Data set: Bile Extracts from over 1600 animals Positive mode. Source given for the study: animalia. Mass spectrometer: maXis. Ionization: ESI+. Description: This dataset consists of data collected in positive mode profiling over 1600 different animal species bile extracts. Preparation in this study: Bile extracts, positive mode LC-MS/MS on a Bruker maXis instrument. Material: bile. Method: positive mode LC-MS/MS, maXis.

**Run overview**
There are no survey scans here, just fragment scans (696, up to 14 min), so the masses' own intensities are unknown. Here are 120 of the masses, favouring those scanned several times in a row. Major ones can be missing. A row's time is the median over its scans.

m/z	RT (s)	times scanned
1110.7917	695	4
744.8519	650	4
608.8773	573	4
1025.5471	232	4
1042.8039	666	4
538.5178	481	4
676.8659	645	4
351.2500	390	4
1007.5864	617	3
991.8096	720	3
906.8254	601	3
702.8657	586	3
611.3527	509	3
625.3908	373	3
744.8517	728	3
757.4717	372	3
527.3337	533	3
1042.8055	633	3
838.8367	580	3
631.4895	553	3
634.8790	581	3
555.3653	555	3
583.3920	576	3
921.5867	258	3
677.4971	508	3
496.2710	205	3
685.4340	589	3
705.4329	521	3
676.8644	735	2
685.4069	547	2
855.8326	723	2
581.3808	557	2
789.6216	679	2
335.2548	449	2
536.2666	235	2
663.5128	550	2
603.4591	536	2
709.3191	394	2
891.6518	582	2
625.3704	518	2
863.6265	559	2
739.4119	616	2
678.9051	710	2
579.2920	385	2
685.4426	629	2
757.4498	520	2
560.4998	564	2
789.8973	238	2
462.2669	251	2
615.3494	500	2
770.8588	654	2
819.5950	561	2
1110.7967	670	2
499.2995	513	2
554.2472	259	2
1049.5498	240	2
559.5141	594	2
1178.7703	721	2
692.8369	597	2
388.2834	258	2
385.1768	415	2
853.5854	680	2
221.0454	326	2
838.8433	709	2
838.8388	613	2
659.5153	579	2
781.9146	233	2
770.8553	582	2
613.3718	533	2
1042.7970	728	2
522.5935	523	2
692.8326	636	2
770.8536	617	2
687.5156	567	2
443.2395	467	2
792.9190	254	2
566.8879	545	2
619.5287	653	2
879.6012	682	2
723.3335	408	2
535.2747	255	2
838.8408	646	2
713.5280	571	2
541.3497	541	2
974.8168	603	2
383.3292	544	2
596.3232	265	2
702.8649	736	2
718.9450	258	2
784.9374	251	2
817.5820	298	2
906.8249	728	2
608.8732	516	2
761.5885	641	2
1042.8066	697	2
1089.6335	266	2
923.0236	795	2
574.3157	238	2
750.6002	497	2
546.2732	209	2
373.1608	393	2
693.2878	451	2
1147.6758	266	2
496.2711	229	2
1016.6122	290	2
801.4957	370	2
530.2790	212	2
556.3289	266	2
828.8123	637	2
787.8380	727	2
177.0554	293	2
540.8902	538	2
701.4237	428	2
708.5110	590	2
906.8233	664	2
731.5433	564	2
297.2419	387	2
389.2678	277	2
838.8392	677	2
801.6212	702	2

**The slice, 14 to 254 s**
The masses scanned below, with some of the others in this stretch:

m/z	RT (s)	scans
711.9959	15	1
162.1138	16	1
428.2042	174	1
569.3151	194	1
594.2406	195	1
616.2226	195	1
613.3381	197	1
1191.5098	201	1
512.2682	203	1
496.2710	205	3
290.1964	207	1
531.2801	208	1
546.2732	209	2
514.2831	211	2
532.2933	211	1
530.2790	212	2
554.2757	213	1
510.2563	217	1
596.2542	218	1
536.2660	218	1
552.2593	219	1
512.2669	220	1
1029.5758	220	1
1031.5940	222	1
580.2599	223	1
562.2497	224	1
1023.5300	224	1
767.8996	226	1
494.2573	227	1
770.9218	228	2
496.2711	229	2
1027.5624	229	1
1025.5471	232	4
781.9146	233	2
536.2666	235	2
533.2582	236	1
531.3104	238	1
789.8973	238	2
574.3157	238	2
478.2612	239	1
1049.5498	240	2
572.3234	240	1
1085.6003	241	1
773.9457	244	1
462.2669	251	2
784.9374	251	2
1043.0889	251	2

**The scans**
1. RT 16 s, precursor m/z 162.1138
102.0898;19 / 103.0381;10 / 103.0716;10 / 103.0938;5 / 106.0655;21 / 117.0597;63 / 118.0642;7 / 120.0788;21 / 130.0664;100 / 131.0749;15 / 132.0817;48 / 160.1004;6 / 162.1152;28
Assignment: Ion formula C7H16NO3+; adduct and structure open. This scan alone may not settle the call. Some main peaks are unassigned, so the spectrum may be mixed.

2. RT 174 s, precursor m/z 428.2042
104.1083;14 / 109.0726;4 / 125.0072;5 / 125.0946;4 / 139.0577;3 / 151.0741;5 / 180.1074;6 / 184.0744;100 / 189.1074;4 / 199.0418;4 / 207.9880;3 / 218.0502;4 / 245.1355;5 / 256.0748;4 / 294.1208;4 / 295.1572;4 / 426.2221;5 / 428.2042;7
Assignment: Likely the lipid LPC 9:1;O2 (C17H34NO9P, [M+H]+). (p = 0.79).
Peak assignments: 104.1083 C5H14NO+; 184.0744 C5H15NO4P+; 428.2042 precursor

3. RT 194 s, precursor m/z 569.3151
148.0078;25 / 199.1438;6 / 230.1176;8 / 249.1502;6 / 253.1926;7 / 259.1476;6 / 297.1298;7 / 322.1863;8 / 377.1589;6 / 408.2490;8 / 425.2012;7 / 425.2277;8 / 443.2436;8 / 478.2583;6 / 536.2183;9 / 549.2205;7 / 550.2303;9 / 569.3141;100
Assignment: Tentative composition C24H50NaO13+. Another ion of the same compound would help confirm this.

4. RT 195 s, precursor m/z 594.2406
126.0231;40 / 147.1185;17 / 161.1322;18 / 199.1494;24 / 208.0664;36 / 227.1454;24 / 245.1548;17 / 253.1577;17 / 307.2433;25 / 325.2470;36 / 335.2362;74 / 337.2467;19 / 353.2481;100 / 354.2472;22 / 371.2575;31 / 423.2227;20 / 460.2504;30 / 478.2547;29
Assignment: Likely formula C26H43NO10S2 ([M+H]+, ion C26H44NO10S2+). (p = 0.70). Likely class: Steroids and steroid derivatives.
Peak assignments: 126.0231 C2H8NO3S+; 147.1185 C11H15+; 161.1322 C12H17+; 199.1494 C15H19+; 208.0664 C7H14NO4S+; 227.1454 C16H19O+; 245.1548 C16H21O2+; 253.1577 C18H21O+; 307.2433 C23H31+; 335.2362 C24H31O+; 353.2481 C24H33O2+; 371.2575 C24H35O3+
Possible structures for C26H43NO10S2 [M+H]+ (probability): CC(CCC(=O)NCCS(=O)(=O)O)C1CCC2C3C(=O)CC4CC(OS(=O)(=O)O)CCC4(C)C3CC(O)C12C (in silico): 10%; something else: 90%

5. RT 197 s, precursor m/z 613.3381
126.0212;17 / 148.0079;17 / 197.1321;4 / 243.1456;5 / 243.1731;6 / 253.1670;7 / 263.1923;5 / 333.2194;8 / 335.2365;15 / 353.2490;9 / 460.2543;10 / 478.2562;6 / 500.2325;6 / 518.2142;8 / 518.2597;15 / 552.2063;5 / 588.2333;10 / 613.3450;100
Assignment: Tentative composition C26H54NaO14+. Another ion of the same compound would help confirm this.

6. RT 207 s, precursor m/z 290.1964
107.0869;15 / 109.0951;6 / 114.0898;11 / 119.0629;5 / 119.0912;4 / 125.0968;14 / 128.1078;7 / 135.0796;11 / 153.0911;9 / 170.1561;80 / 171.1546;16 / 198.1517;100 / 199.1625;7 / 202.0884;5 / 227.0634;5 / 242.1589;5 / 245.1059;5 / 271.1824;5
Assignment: Candidate ion formulas, none certain: C14H28NO5+, score 0.55. Under C14H28NO5+: fragments: 198.1517 C11H20NO2+, 170.1561 C10H20NO+, 153.0911 C9H13O2+, 128.1078 C7H14NO+, 125.0968 C8H13O+, 107.0869 C8H11+. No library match.

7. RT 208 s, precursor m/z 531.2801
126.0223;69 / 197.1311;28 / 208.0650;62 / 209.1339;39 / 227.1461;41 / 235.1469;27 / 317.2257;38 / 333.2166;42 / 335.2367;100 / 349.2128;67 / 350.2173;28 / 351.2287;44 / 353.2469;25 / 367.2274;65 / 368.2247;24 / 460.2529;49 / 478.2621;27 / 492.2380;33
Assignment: Tentative composition C26H44NO8S+. The selected precursor is its M+1 isotope peak. (p = 0.68)

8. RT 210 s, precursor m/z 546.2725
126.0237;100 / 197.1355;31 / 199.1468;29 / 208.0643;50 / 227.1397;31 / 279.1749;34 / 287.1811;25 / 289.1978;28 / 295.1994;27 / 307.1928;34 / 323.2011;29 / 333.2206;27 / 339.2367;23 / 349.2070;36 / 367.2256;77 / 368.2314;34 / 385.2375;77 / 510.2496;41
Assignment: Likely formula C26H43NO9S ([M+H]+, ion C26H44NO9S+). (p = 0.79).
Peak assignments: 126.0237 C2H8NO3S+; 208.0643 C7H14NO4S+; 279.1749 C20H23O+; 287.1811 C22H23+; 333.2206 C24H29O+; 349.2070 C17H33O5S+; 367.2256 C24H31O3+; 385.2375 C24H33O4+

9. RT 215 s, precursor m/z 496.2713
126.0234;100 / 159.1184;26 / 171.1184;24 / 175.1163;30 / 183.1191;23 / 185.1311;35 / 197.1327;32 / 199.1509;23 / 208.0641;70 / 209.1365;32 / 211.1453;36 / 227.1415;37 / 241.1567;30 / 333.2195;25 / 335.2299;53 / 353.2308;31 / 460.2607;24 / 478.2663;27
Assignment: Tentative composition C26H42NO6S+. (p = 0.84). Likely class: Steroids and steroid derivatives.
Peak assignments: 126.0234 C2H8NO3S+; 159.1184 C12H15+; 171.1184 C13H15+; 175.1163 C9H19OS+; 183.1191 C14H15+; 197.1327 C15H17+; 208.0641 C7H14NO4S+; 209.1365 C13H21S+; 353.2308 C24H33S+; 478.2663 C26H40NO5S+ loss of H2O

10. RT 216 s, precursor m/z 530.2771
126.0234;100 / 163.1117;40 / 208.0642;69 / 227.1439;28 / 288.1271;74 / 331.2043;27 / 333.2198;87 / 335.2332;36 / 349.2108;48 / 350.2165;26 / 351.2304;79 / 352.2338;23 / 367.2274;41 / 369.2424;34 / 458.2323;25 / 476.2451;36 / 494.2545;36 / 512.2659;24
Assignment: Likely formula C26H43NO8S ([M+H]+, ion C26H44NO8S+). (p = 0.83). Likely class: Steroids and steroid derivatives.
Peak assignments: 126.0234 C2H8NO3S+; 163.1117 C11H15O+; 208.0642 C7H14NO4S+; 227.1439 C16H19O+; 350.2165 C20H32NO2S+; 367.2274 C24H31O3+; 369.2424 C24H33O3+; 512.2659 C26H42NO7S+ loss of H2O
Possible structures for C26H43NO8S [M+H]+ (probability): CC(C=CC(=O)NCCS(=O)(=O)O)C1CCC2C3C(O)C(O)C4CC(O)CCC4(C)C3CC(O)C12C: 16%; something else: 84%

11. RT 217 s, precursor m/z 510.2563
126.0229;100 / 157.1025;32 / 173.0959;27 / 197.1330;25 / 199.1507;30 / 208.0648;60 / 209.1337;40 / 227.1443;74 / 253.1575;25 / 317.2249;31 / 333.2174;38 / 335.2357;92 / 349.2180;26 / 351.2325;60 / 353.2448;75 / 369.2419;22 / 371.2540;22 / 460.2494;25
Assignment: Neutral losses: C2H8NO4P to 369.2419. By mass alone: 157.1025 C12H13+. No formula scored well. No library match.

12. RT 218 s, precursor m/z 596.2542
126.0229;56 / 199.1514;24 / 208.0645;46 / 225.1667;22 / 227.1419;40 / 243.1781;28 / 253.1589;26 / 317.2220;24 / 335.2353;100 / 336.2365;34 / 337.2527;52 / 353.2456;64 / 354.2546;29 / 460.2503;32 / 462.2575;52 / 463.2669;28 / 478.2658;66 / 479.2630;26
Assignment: [M+H]+ of C26H45NO10S2; a weak lead is 3-Sulfocholyltaurine, CC(CCC(=O)NCCS(=O)(=O)O)C1CCC2C3C(O)CC4CC(OS(=O)(=O)O)CCC4(C)C3CC(O)C12C or something close to it. (p = 0.50). Likely class: Steroids and steroid derivatives.
Peak assignments: 126.0229 C2H8NO3S+; 199.1514 C12H23S+; 208.0645 C7H14NO4S+; 243.1781 C14H27OS+; 253.1589 C18H21O+; 337.2527 C24H33O+; 462.2575 C22H40NO7S+; 479.2630 C26H39O8+

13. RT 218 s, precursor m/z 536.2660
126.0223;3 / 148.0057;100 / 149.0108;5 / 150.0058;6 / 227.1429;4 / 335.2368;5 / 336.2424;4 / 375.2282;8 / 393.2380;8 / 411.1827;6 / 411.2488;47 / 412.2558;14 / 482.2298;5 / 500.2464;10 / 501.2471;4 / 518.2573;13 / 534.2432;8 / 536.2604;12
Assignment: [M+Na]+ of C26H43NO7S; a weak lead is CC(CCC(=O)NCCS(=O)(=O)O)C1CCC2C3C(O)CC4CC(O)CCC4(C)C3CC(=O)C12C or something close to it. (p = 0.60). Likely class: Steroids and steroid derivatives.
Peak assignments: 412.2558 C22H38NO4S+; 518.2573 C26H41NNaO6S+ loss of H2O

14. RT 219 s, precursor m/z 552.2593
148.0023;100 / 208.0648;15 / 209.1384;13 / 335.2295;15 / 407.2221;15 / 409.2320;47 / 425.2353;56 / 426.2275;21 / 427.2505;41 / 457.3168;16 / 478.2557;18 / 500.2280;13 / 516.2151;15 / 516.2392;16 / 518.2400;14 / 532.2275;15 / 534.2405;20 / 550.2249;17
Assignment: Tentative composition C26H43NNaO8S+. (p = 0.60). Likely class: Steroids and steroid derivatives.
Peak assignments: 208.0648 C7H14NO4S+; 500.2280 C22H39NNaO8S+ loss of C4H4

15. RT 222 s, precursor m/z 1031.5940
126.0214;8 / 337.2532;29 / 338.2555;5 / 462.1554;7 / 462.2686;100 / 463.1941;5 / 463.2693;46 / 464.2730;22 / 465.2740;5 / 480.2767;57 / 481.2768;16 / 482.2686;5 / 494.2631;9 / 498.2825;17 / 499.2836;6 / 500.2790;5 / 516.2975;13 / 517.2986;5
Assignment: Ion formula C52H91N2O14S2+; adduct and structure open. This scan alone may not settle the call. (p = 0.98).
Peak assignments: 126.0214 C2H8NO3S+
Possible structures for C26H45NO7S [2M+H]+ (probability): Taurocholic acid, CC(CCC(=O)NCCS(=O)(=O)O)C1CCC2C3C(O)CC4CC(O)CCC4(C)C3CC(O)C12C: 18%; CC(CCC(=O)NCCS(=O)(=O)O)C1C(O)CC2C3C(O)CC4CC(O)CCC4(C)C3CCC21C: 4%; CC(CCC(=O)NCCS(=O)(=O)O)C1CCC2C3C(O)CC4CC(O)CCC4(C)C3C(O)CC12C: 3%; something else: 75%

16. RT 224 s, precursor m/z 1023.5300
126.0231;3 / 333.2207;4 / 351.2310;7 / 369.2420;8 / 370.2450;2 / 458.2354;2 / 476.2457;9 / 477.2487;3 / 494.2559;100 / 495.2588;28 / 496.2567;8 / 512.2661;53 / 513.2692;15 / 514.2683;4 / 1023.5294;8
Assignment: Tentative composition C52H83N2O14S2+. (p = 0.87) Likely class: Steroids and steroid derivatives. Another ion of the same compound would help confirm this.

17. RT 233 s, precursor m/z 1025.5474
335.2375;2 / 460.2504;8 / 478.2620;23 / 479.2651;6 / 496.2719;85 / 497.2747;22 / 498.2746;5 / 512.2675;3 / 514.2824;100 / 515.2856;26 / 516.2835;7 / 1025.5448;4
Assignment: Tentative composition C50H86N2NaO14S2+. Another ion of the same compound would help confirm this. (p = 0.72)

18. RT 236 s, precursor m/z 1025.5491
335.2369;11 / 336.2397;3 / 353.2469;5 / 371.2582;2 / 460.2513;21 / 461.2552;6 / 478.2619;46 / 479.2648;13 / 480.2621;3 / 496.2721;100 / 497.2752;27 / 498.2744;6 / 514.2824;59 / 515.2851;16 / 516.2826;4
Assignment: [2M+Na]+ of C25H43NO7S; a weak lead is CC(CC(=O)NCCS(=O)(=O)O)C1CCC2C3C(O)CC4CC(O)CCC4(C)C3CC(O)C12C or something close to it. Another ion of the same compound would help confirm this. (p = 0.50)

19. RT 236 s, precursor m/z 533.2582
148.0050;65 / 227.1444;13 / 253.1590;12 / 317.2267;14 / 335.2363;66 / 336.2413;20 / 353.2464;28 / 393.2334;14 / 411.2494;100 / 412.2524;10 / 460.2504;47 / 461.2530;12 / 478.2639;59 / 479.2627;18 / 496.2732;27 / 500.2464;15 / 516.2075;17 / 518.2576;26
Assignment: Tentative composition C27H42NaO7S+. Another ion of the same compound would help confirm this. (p = 0.75).
Peak assignments: 393.2334 C19H37O6S+; 411.2494 C24H36NaO4+

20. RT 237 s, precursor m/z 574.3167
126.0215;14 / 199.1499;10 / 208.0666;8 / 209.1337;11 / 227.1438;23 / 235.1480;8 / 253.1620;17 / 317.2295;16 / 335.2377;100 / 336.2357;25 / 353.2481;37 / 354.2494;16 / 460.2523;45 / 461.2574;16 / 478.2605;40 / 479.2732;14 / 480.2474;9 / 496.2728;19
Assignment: Neutral losses: C6H6 to 496.2728. Candidate ion formulas, none certain: C32H48NO6S+, score 0.13. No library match.

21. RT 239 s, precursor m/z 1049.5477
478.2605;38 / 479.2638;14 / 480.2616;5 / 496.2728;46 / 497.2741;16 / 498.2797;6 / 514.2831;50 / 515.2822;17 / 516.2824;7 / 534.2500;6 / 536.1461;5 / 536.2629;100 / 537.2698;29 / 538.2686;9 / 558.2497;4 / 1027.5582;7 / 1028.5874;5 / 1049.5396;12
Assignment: Ion formula C52H86N2NaO14S2+; adduct and structure open. (p = 0.99)

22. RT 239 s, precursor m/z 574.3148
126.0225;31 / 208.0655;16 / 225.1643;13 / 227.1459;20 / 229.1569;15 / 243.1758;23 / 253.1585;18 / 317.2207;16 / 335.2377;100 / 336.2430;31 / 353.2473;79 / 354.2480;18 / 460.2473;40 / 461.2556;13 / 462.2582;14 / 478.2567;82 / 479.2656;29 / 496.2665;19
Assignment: Candidate ion formulas, none certain: C28H49NO9P+, score 0.13. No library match.

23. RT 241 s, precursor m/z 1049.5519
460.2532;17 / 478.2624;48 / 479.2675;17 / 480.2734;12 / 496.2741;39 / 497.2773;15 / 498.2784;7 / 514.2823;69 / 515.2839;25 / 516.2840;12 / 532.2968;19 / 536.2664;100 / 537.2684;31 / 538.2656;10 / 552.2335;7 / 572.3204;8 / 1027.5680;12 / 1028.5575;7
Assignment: Ion formula C52H86N2NaO14S2+; adduct and structure open. (p = 0.99). Likely class: Steroids and steroid derivatives.
Possible structures for C26H43NO7S [2M+Na]+ (probability): 7-oxo-taurodeoxycholate, CC(CCC(=O)NCCS(=O)(=O)O)C1CCC2C3C(=O)CC4CC(O)CCC4(C)C3CC(O)C12C: 16%; something else: 84%

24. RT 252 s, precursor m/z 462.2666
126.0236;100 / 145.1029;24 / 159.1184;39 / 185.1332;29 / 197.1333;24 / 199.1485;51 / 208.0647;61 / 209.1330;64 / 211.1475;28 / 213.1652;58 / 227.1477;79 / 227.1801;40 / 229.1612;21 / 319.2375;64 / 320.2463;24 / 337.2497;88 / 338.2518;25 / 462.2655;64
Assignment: Tentative composition C26H40NO4S+. (p = 0.64).
Peak assignments: 126.0236 C2H8NO3S+; 145.1029 C11H13+; 159.1184 C12H15+; 185.1332 C14H17+; 197.1333 C15H17+; 199.1485 C15H19+; 208.0647 C7H14NO4S+; 209.1330 C16H17+; 211.1475 C16H19+; 213.1652 C16H21+; 227.1477 C13H23OS+; 227.1801 C17H23+; 462.2655 precursor

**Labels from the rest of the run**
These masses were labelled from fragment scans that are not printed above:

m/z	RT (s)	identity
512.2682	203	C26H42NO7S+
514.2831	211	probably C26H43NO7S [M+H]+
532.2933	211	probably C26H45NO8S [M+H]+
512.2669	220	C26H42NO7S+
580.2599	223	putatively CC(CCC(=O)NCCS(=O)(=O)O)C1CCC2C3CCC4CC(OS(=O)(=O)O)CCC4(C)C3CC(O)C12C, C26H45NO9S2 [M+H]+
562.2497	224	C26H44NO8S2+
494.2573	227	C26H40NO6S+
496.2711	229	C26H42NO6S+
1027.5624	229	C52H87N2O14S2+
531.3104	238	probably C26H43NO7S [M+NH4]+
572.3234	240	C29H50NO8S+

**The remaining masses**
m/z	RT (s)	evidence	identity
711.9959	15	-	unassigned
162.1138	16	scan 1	probably C7H16NO3+ (the spectrum may be mixed)
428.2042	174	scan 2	likely LPC 9:1;O2, C17H34NO9P [M+H]+
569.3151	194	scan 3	tentatively C24H50NaO13+
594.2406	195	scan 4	probably C26H43NO10S2 [M+H]+
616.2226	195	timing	probably [M+Na]+ of the molecule that gives 594.2406 (C26H43NO10S2)
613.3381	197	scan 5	tentatively C26H54NaO14+
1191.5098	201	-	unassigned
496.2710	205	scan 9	tentatively C26H42NO6S+
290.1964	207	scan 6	unassigned
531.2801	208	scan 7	perhaps an isotope peak of C26H44NO8S+
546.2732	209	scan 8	probably C26H43NO9S [M+H]+
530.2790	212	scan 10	probably C26H43NO8S [M+H]+
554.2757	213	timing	probably [M+Na]+ of the molecule that gives 532.2933 (C26H45NO8S)
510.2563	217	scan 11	unassigned
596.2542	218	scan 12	tentatively 3-Sulfocholyltaurine or an isomer, C26H45NO10S2 [M+H]+
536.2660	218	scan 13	tentatively CC(CCC(=O)NCCS(=O)(=O)O)C1CCC2C3C(O)CC4CC(O)CCC4(C)C3CC(=O)C12C or an isomer, C26H43NO7S [M+Na]+
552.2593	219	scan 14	tentatively C26H43NNaO8S+
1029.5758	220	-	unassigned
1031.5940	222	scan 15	probably C52H91N2O14S2+
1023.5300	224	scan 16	tentatively C52H83N2O14S2+
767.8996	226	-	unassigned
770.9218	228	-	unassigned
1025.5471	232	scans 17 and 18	tentatively CC(CC(=O)NCCS(=O)(=O)O)C1CCC2C3C(O)CC4CC(O)CCC4(C)C3CC(O)C12C or an isomer, C25H43NO7S [2M+Na]+
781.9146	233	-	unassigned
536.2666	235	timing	probably [M+Na]+ of the molecule that gives 531.3104 (C26H43NO7S)
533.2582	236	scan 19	tentatively C27H42NaO7S+
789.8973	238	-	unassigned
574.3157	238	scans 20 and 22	unassigned
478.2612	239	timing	probably [M+H-2H2O]+ of the molecule that gives 531.3104 (C26H43NO7S)
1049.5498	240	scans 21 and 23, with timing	probably [2M+Na]+ of the molecule that gives 531.3104 (C26H43NO7S)
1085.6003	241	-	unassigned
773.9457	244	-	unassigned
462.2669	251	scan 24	tentatively C26H40NO4S+
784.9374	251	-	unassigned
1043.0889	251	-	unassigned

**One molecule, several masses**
- At 195 s, 2 masses probably come from one molecule, C26H43NO10S2: 594.2406 [M+H]+ and 616.2226 [M+Na]+.
- At 211 s, 2 masses probably come from one molecule, C26H45NO8S: 532.2933 [M+H]+ and 554.2757 [M+Na]+.
- At 238 s, 4 masses probably come from one molecule, C26H43NO7S: 531.3104 [M+NH4]+, 536.2666 [M+Na]+, 478.2612 [M+H-2H2O]+ and 1049.5498 [2M+Na]+.